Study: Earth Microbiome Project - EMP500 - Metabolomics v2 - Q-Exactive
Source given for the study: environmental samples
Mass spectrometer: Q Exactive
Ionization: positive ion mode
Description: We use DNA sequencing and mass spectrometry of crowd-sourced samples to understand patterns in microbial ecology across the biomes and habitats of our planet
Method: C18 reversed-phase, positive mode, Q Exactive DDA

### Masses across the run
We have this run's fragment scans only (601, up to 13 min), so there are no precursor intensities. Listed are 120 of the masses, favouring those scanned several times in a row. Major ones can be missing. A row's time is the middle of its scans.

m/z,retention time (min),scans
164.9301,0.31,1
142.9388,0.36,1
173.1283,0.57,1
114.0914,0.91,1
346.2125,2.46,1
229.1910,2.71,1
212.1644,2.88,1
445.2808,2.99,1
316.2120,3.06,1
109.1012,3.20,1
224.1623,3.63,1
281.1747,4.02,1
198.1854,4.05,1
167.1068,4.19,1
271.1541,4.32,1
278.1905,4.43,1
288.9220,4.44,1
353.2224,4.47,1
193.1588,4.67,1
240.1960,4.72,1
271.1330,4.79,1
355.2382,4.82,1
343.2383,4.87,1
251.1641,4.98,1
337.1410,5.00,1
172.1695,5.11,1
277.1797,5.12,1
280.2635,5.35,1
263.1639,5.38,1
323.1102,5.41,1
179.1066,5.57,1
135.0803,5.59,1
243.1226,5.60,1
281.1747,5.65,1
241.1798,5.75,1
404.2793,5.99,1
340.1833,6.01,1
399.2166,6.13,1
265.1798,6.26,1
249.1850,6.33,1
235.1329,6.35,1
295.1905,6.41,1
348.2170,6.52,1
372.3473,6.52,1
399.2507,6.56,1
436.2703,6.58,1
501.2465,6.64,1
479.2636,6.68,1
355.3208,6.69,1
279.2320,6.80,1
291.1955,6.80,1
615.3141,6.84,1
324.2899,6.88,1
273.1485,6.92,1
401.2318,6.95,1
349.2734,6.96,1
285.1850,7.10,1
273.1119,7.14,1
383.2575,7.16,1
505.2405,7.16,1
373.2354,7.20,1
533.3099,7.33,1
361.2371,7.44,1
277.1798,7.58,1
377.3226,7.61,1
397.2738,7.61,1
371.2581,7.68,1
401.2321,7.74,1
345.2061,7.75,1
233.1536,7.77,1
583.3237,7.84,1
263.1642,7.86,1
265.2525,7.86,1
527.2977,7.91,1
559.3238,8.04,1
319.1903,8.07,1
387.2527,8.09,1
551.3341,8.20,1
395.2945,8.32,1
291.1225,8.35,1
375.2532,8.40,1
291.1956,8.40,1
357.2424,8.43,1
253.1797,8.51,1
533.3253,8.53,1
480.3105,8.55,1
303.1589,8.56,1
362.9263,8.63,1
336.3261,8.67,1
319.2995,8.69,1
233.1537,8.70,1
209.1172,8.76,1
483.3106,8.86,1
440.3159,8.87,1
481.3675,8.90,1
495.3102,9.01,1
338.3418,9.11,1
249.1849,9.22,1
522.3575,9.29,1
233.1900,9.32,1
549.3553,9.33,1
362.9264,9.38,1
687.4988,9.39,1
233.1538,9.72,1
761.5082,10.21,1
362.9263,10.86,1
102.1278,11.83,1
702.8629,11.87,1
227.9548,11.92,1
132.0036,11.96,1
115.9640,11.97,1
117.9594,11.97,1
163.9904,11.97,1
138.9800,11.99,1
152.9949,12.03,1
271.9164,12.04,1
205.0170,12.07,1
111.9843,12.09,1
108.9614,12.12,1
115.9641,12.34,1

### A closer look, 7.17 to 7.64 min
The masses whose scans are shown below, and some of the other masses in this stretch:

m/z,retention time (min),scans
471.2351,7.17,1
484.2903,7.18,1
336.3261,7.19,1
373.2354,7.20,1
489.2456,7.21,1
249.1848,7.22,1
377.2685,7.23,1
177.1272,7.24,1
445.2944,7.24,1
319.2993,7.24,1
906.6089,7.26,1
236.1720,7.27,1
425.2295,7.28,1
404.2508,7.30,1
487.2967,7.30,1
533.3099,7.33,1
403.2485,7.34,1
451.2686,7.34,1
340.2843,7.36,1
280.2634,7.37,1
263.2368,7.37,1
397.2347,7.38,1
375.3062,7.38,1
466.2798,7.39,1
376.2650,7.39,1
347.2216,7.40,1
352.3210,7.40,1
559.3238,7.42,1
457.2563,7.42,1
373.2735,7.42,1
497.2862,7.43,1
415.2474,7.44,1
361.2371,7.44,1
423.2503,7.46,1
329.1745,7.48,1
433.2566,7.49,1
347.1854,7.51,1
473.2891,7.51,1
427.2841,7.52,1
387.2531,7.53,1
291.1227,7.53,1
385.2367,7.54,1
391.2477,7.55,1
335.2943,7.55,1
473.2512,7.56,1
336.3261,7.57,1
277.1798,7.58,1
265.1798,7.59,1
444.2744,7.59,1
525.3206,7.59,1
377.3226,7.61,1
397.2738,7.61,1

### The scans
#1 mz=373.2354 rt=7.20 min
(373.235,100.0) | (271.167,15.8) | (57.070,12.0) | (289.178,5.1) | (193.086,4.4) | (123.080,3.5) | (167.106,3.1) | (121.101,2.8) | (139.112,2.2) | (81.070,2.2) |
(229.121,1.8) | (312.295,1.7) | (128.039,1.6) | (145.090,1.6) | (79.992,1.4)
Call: Best ion formula, uncertain: C21H34NaO4+. Confidence 0.82.
Peak assignments:
  57.070 C4H9+
  81.070 C6H9+
  121.101 C9H13+
  123.080 C8H11O+
  139.112 C9H15O+
  167.106 C10H15O2+
  193.086 C11H13O3+ (loss of C10H21NaO)
  271.167 C16H24NaO2+ (loss of C5H10O2)
  289.178 C16H26NaO3+ (loss of C5H8O)
  373.235 C21H34NaO4+ (precursor)

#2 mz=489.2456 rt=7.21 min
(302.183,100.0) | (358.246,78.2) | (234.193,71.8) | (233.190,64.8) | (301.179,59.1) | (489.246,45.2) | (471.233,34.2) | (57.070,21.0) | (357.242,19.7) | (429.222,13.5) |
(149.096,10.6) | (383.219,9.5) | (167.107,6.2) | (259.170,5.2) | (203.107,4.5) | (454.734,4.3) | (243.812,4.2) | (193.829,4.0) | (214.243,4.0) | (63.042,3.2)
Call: Ion formula C25H38NaO8+; adduct and structure open. This ion alone may not settle the call.

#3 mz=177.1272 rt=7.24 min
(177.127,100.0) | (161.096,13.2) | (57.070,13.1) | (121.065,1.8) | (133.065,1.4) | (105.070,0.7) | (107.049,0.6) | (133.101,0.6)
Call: Ion formula C12H17O+; adduct and structure open. Confidence 1.00.
Peak assignments:
  57.070 C4H9+ (loss of C8H8O)
  105.070 C8H9+ (loss of C4H8O)
  107.049 C7H7O+ (loss of C5H10)
  121.065 C8H9O+ (loss of C4H8)
  133.065 C9H9O+ (loss of C3H8)
  133.101 C10H13+ (loss of C2H4O)
  161.096 C11H13O+ (loss of CH4)
  177.127 C12H17O+ (precursor)

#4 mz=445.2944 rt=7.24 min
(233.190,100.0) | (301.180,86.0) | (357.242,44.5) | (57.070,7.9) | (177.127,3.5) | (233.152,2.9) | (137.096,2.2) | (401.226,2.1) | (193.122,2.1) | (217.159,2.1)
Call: Ion formula C27H41O5+; adduct and structure open. This scan alone may not settle the call. Confidence 0.92.
Peak assignments:
  57.070 C4H9+
  233.190 C16H25O+
  301.180 C19H25O3+ (loss of C8H16O2)
  357.242 C23H33O3+ (loss of C4H8O2)

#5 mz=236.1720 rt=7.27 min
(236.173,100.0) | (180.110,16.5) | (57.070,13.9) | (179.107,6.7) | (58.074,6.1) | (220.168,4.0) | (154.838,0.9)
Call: Mass differences fit C4H8 to 180.110. By mass alone: 57.070 C4H9+. No confident formula. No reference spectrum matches.

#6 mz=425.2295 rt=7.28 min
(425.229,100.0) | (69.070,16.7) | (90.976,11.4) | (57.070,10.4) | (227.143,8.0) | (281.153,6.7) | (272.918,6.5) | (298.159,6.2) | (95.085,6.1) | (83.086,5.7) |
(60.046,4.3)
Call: Best ion formula, uncertain: C24H34NaO5+. This ion alone may not settle the call. Confidence 0.67.
Peak assignments:
  57.070 C4H9+
  69.070 C5H9+
  83.086 C6H11+
  95.085 C7H11+
  227.143 C16H19O+ (loss of C8H15NaO4)
  281.153 C19H21O2+
  425.229 C24H34NaO5+ (precursor)

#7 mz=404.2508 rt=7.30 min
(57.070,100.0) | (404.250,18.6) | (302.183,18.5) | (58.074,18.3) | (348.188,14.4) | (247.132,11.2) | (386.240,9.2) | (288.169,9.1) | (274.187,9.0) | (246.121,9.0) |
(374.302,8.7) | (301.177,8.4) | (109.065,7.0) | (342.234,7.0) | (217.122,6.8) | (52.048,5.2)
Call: Best ion formula, uncertain: C24H35O5+. The selected precursor is its M+1 isotope peak. Confidence 0.79.

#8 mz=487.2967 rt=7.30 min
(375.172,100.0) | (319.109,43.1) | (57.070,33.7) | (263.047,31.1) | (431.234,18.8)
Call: Tentatively CC(C)(C)c1cc2c(c(C(C)(C)C)c1)OP(=O)(O)Oc1c(cc(C(C)(C)C)cc1C(C)(C)C)C2 (C29H43O4P, [M+H]+). Confidence 0.54.
Peak assignments:
  57.070 C4H9+
  263.047 C13H12O4P+
  319.109 C17H20O4P+ (loss of C12H24)
  375.172 C21H28O4P+ (loss of C8H16)
  431.234 C25H36O4P+ (loss of C4H8)
Possible structures for C29H43O4P [M+H]+ (probability):
  CC(C)(C)c1cc2c(c(C(C)(C)C)c1)OP(=O)(O)Oc1c(cc(C(C)(C)C)cc1C(C)(C)C)C2, p=54%
  CC(C)(C)c1ccc2c(C(C)(C)C)c1Cc1c(C(C)(C)C)ccc(c1C(C)(C)C)OP(=O)(O)O2, p=4%
  COP1(=O)Oc2c(cc(C(C)(C)C)cc2C(C)(C)C)-c2cc(C(C)(C)C)cc(C(C)(C)C)c2O1, p=4%
  CC(C)(C)c1cc2c(c(C(C)(C)C)c1)Cc1c(cc(C(C)(C)C)cc1C(C)(C)C)OP(=O)(O)O2, p=4%
  none of these, p=34%

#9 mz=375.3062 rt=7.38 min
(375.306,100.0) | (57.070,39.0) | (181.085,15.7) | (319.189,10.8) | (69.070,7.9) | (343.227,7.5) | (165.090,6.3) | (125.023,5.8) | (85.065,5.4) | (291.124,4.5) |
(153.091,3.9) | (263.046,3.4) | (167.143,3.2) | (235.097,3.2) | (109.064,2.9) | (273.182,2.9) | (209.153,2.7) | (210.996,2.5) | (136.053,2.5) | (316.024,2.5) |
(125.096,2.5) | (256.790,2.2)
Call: Best ion formula, uncertain: C28H39+. This scan alone may not settle the call.

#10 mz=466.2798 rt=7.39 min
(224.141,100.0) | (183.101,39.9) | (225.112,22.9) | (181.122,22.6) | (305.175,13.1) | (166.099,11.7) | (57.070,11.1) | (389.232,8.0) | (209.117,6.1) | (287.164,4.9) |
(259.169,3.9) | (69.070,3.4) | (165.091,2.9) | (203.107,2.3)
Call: C25H40NO7+; most likely C25H36O7 as [M+NH4]+. No structure assigned. Confidence 0.78.
Peak assignments:
  57.070 C4H9+
  166.099 C10H14O2+•
  181.122 C11H17O2+
  183.101 C10H15O3+
  209.117 C12H17O3+
  224.141 C13H20O3+•
  225.112 C12H17O4+
  287.164 C18H23O3+ (loss of C7H17NO4)
  305.175 C18H25O4+ (loss of C7H15NO3)
  389.232 C23H33O5+ (loss of C2H7NO2)

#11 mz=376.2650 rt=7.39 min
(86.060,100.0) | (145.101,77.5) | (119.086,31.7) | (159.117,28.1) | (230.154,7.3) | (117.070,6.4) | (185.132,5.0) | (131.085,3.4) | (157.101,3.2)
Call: Best ion formula, uncertain: C26H34NO+. Confidence 0.58.
Peak assignments:
  86.060 C4H8NO+
  117.070 C9H9+
  119.086 C9H11+
  145.101 C11H13+
  159.117 C12H15+
  185.132 C14H17+ (loss of C12H17NO)
  230.154 C15H20NO+ (loss of C11H14)

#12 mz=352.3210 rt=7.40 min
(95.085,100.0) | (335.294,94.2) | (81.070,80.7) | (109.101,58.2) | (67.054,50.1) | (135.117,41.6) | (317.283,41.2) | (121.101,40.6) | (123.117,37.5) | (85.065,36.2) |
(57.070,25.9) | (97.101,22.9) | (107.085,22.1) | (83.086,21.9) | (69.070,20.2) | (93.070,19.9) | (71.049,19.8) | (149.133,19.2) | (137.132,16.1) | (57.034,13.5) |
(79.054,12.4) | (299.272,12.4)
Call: Tentatively the lipid FA 22:3 (C22H38O2, [M+NH4]+). Confidence 0.53.
Peak assignments:
  57.034 C3H5O+
  57.070 C4H9+
  67.054 C5H7+
  69.070 C5H9+
  71.049 C4H7O+
  79.054 C6H7+
  81.070 C6H9+
  83.086 C6H11+
  85.065 C5H9O+
  93.070 C7H9+
  95.085 C7H11+
  97.101 C7H13+
  107.085 C8H11+
  109.101 C8H13+
  121.101 C9H13+
  123.117 C9H15+
  135.117 C10H15+
  137.132 C10H17+
  149.133 C11H17+
  299.272 C22H35+ (loss of 2 H2O + NH3)
  317.283 C22H37O+ (loss of H2O + NH3)
  335.294 C22H39O2+ (loss of NH3)

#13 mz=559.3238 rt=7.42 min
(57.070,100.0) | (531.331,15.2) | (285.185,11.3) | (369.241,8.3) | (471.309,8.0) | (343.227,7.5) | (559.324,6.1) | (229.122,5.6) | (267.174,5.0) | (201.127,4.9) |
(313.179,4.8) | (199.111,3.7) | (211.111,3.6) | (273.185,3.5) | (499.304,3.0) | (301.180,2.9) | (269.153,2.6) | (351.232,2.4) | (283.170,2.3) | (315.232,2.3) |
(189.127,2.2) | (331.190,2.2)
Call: Ion formula C32H47O8+; adduct and structure open. Confidence 0.97.
Peak assignments:
  57.070 C4H9+
  201.127 C14H17O+
  229.122 C15H17O2+
  267.174 C19H23O+
  285.185 C19H25O2+
  313.179 C20H25O3+
  343.227 C22H31O3+
  369.241 C24H33O3+ (loss of C8H14O5)
  471.309 C29H43O5+ (loss of C3H4O3)
  531.331 C31H47O7+ (loss of CO)
  559.324 C32H47O8+ (precursor)

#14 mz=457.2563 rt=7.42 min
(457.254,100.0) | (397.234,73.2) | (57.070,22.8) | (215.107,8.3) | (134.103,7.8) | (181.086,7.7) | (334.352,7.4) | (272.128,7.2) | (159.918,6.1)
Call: Best ion formula, uncertain: C25H38NaO6+. Confidence 0.82.
Peak assignments:
  57.070 C4H9+
  181.086 C10H13O3+
  215.107 C14H15O2+
  397.234 C23H34NaO4+ (loss of C2H4O2)
  457.254 C25H38NaO6+ (precursor)
Possible structures for C25H38O6 [M+Na]+ (probability):
  CCC(=O)OCC12CCCC(C)(C)C1CCC1(C)C3COC(=O)C3C(OC(C)=O)CC12, p=9%
  CCC(=O)OCC12CCCC(C)(C)C1CCC1(C)C3COC(=O)C3CC(OC(C)=O)C12, p=4%
  CC(=O)OCC(=O)C1CCC2C3CCC4CC(OC(C)=O)CCC4(C)C3C(O)CC12C, p=3%
  none of these, p=84%

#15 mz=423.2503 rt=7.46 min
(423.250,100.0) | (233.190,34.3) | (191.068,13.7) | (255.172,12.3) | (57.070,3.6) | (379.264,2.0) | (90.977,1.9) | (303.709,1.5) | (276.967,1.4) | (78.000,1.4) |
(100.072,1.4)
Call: Ion formula C20H40O7P+; adduct and structure open. This scan alone may not settle the call.

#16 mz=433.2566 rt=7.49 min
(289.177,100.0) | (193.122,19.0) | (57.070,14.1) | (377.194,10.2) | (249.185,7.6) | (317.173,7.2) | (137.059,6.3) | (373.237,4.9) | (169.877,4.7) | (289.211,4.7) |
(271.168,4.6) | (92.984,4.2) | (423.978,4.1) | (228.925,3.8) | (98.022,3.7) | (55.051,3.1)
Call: Best ion formula, uncertain: C23H38NaO6+. Confidence 0.61.
Peak assignments:
  57.070 C4H9+
  137.059 C8H9O2+
  193.122 C12H17O2+
  249.185 C16H25O2+ (loss of C7H13NaO4)
  289.177 C16H26NaO3+ (loss of C7H12O3)
  317.173 C17H26NaO4+ (loss of C6H12O2)
  373.237 C23H33O4+
  377.194 C19H30NaO6+ (loss of C4H8)

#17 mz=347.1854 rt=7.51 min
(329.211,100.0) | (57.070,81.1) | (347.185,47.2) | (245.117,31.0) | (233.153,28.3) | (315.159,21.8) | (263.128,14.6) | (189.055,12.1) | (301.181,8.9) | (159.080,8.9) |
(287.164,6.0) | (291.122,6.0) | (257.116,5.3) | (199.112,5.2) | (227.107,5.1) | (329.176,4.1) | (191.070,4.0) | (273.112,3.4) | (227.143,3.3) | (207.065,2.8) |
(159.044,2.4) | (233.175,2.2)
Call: Ion formula C20H27O5+; adduct and structure open. Confidence 1.00.
Peak assignments:
  57.070 C4H9+
  159.080 C11H11O+ (loss of C9H16O4)
  189.055 C11H9O3+ (loss of C9H18O2)
  191.070 C11H11O3+ (loss of C9H16O2)
  199.112 C14H15O+ (loss of C6H12O4)
  227.107 C15H15O2+ (loss of C5H12O3)
  233.153 C15H21O2+ (loss of C5H6O3)
  245.117 C15H17O3+ (loss of C5H10O2)
  257.116 C16H17O3+ (loss of C4H10O2)
  263.128 C15H19O4+ (loss of C5H8O)
  287.164 C18H23O3+ (loss of C2H4O2)
  291.122 C16H19O5+ (loss of C4H8)
  301.181 C19H25O3+ (loss of CH2O2)
  315.159 C19H23O4+ (loss of CH4O)
  347.185 C20H27O5+ (precursor)

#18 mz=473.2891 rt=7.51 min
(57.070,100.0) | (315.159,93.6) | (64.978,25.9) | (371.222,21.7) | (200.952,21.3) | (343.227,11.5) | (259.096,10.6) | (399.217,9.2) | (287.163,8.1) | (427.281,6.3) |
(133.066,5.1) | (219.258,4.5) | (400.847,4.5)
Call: Best ion formula, uncertain: C28H41O6+. This scan alone may not settle the call. Confidence 0.84.
Peak assignments:
  57.070 C4H9+
  259.096 C15H15O4+
  315.159 C19H23O4+ (loss of C9H18O2)
  343.227 C22H31O3+ (loss of C6H10O3)
  371.222 C23H31O4+ (loss of C5H10O2)
  399.217 C24H31O5+ (loss of C4H10O)

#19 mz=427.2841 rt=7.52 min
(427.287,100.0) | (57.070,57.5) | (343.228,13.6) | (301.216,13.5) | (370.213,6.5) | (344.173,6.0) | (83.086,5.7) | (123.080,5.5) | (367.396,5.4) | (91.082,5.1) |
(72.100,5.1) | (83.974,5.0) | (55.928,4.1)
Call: Ranked ion formulas (unconfirmed): C27H39O4+, score 0.79. Assuming C27H39O4+: peaks explained: 343.228 C22H31O3+, 301.216 C20H29O2+, 123.080 C8H11O+, 83.086 C6H11+, 57.070 C4H9+. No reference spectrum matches.

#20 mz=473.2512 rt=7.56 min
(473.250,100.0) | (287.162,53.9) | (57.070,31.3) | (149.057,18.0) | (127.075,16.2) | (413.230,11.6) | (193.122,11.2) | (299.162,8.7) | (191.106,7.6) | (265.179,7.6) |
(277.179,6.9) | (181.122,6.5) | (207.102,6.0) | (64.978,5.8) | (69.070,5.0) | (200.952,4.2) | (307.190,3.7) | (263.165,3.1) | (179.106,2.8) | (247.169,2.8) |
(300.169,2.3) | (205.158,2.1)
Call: C25H38NaO7+; most likely C25H38O7 as [M+Na]+. No structure assigned. Confidence 0.88.
Peak assignments:
  57.070 C4H9+
  69.070 C5H9+
  127.075 C7H11O2+
  149.057 C7H10NaO2+
  179.106 C11H15O2+
  181.122 C11H17O2+
  191.106 C12H15O2+
  193.122 C12H17O2+
  207.102 C12H15O3+
  247.169 C16H23O2+
  263.165 C16H23O3+
  265.179 C16H25O3+
  277.179 C17H25O3+ (loss of C8H13NaO4)
  287.162 C16H24NaO3+ (loss of C9H14O4)
  299.162 C17H24NaO3+ (loss of C8H14O4)
  307.190 C18H27O4+ (loss of C7H11NaO3)
  413.230 C23H34NaO5+ (loss of C2H4O2)
  473.250 C25H38NaO7+ (precursor)

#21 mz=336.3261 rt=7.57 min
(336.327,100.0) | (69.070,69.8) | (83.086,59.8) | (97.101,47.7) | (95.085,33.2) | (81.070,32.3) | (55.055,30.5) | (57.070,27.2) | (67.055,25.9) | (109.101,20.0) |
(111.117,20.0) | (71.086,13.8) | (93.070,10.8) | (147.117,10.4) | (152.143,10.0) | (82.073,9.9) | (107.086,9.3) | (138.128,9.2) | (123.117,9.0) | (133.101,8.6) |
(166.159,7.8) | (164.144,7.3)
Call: Ion formula C22H42NO+; adduct and structure open. Confidence 0.97.
Peak assignments:
  55.055 C4H7+
  57.070 C4H9+
  67.055 C5H7+
  69.070 C5H9+
  71.086 C5H11+
  81.070 C6H9+
  83.086 C6H11+
  93.070 C7H9+
  95.085 C7H11+
  97.101 C7H13+
  107.086 C8H11+
  109.101 C8H13+
  111.117 C8H15+
  123.117 C9H15+
  133.101 C10H13+
  138.128 C9H16N+ (loss of C13H26O)
  147.117 C11H15+
  152.143 C10H18N+ (loss of C12H24O)
  164.144 C11H18N+ (loss of C11H24O)
  166.159 C11H20N+ (loss of C11H22O)
  336.327 C22H42NO+ (precursor)

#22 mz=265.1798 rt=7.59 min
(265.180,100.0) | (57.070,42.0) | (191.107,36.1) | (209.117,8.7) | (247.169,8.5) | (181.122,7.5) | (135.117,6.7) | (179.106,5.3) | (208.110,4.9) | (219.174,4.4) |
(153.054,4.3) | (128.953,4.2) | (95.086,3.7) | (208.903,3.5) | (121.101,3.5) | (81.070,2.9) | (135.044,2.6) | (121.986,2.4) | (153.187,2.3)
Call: Ion formula C16H25O3+; adduct and structure open. Confidence 0.99.
Peak assignments:
  57.070 C4H9+
  81.070 C6H9+ (loss of C10H16O3)
  95.086 C7H11+ (loss of C9H14O3)
  121.101 C9H13+ (loss of C7H12O3)
  135.044 C8H7O2+ (loss of C8H18O)
  135.117 C10H15+ (loss of C6H10O3)
  153.054 C8H9O3+ (loss of C8H16)
  179.106 C11H15O2+ (loss of C5H10O)
  181.122 C11H17O2+ (loss of C5H8O)
  191.107 C12H15O2+ (loss of C4H10O)
  208.110 C12H16O3+•
  209.117 C12H17O3+ (loss of C4H8)
  219.174 C15H23O+ (loss of CH2O2)
  247.169 C16H23O2+ (loss of H2O)
  265.180 C16H25O3+ (precursor)

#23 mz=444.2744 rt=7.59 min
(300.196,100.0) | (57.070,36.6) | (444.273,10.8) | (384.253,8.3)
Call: Best ion formula, uncertain: C26H38NO5+. Confidence 0.56.
Peak assignments:
  57.070 C4H9+
  300.196 C19H26NO2+ (loss of C7H12O3)
  384.253 C24H34NO3+ (loss of C2H4O2)
  444.273 C26H38NO5+ (precursor)

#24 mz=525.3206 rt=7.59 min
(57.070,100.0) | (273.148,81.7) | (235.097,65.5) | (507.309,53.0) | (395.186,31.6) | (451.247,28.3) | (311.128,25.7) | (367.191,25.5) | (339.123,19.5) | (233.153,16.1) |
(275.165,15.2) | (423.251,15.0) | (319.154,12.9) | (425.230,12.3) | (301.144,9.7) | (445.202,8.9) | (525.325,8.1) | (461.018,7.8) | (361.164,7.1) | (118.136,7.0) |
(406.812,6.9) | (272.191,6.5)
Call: Best ion formula, uncertain: C32H45O6+. Confidence 0.80.
Peak assignments:
  57.070 C4H9+
  233.153 C15H21O2+
  235.097 C13H15O4+
  273.148 C17H21O3+
  275.165 C17H23O3+
  301.144 C18H21O4+
  311.128 C19H19O4+
  319.154 C18H23O5+
  339.123 C20H19O5+ (loss of C12H26O)
  361.164 C20H25O6+ (loss of C12H20)
  367.191 C23H27O4+ (loss of C9H18O2)
  395.186 C24H27O5+ (loss of C8H18O)
  451.247 C28H35O5+ (loss of C4H10O)
  507.309 C32H43O5+ (loss of H2O)
  525.325 C32H45O6+ (precursor)

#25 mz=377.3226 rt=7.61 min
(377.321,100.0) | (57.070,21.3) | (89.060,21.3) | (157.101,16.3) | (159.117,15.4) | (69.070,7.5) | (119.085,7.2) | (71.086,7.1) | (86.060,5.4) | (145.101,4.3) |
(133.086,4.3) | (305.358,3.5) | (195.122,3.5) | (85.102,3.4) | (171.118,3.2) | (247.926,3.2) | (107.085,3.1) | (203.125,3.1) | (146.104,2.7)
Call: By mass alone: 171.118 C13H15+, 159.117 C12H15+, 157.101 C12H13+, 145.101 C11H13+, 133.086 C6H13O3+, 119.085 C9H11+, 107.085 C8H11+, 89.060 C4H9O2+, 86.060 C4H8NO+, 85.102 C6H13+, 71.086 C5H11+, 69.070 C5H9+, 57.070 C4H9+. No confident formula. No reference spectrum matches.

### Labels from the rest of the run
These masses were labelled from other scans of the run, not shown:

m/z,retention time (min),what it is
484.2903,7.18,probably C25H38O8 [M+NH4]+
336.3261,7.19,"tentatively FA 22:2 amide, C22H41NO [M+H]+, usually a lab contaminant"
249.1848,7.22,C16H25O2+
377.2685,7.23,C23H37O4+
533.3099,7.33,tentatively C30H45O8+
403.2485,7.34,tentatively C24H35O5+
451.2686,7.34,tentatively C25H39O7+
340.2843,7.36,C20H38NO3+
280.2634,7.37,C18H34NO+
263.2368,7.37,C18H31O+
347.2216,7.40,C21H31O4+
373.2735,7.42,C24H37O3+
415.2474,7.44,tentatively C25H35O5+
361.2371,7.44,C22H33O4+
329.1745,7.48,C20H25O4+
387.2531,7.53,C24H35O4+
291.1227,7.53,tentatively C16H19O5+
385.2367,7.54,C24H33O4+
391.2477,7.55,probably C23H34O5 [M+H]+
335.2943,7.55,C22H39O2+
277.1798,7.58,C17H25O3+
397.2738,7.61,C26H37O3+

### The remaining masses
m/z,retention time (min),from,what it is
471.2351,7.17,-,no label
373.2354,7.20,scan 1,tentatively C21H34NaO4+
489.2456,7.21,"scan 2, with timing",probably [M+Na]+ of the molecule that gives 484.2903 (C25H38O8)
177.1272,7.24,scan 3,C12H17O+
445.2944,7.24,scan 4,probably C27H41O5+
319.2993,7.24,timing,"probably [M+H-NH3]+ of the molecule that gives 336.3261 (tentatively FA 22:2 amide), usually a lab contaminant"
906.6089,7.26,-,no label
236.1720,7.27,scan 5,no label
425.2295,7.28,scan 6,tentatively C24H34NaO5+
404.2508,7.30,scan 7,perhaps an isotope peak of C24H35O5+
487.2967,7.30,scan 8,"tentatively CC(C)(C)c1cc2c(c(C(C)(C)C)c1)OP(=O)(O)Oc1c(cc(C(C)(C)C)cc1C(C)(C)C)C2, C29H43O4P [M+H]+, usually a lab contaminant"
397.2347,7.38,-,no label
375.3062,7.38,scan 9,tentatively C28H39+
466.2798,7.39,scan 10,probably C25H36O7 [M+NH4]+
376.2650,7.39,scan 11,tentatively C26H34NO+
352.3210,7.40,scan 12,"tentatively FA 22:3, C22H38O2 [M+NH4]+"
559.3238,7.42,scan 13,C32H47O8+
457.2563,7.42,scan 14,tentatively C25H38NaO6+
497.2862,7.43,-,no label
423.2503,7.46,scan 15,probably C20H40O7P+
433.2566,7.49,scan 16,tentatively C23H38NaO6+
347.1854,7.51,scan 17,C20H27O5+
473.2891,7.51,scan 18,tentatively C28H41O6+
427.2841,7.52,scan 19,no label
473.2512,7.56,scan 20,probably C25H38O7 [M+Na]+
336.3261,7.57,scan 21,C22H42NO+
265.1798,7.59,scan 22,C16H25O3+
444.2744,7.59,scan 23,tentatively C26H38NO5+
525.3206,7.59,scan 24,tentatively C32H45O6+
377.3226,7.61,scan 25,no label

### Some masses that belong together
- At 7.18 min, 2 masses probably come from one molecule, C25H38O8: 484.2903 [M+NH4]+ and 489.2456 [M+Na]+.
- At 7.19 min, 2 masses probably come from one molecule, tentatively FA 22:2 amide (C22H41NO), usually a lab contaminant: 336.3261 [M+H]+ and 319.2993 [M+H-NH3]+.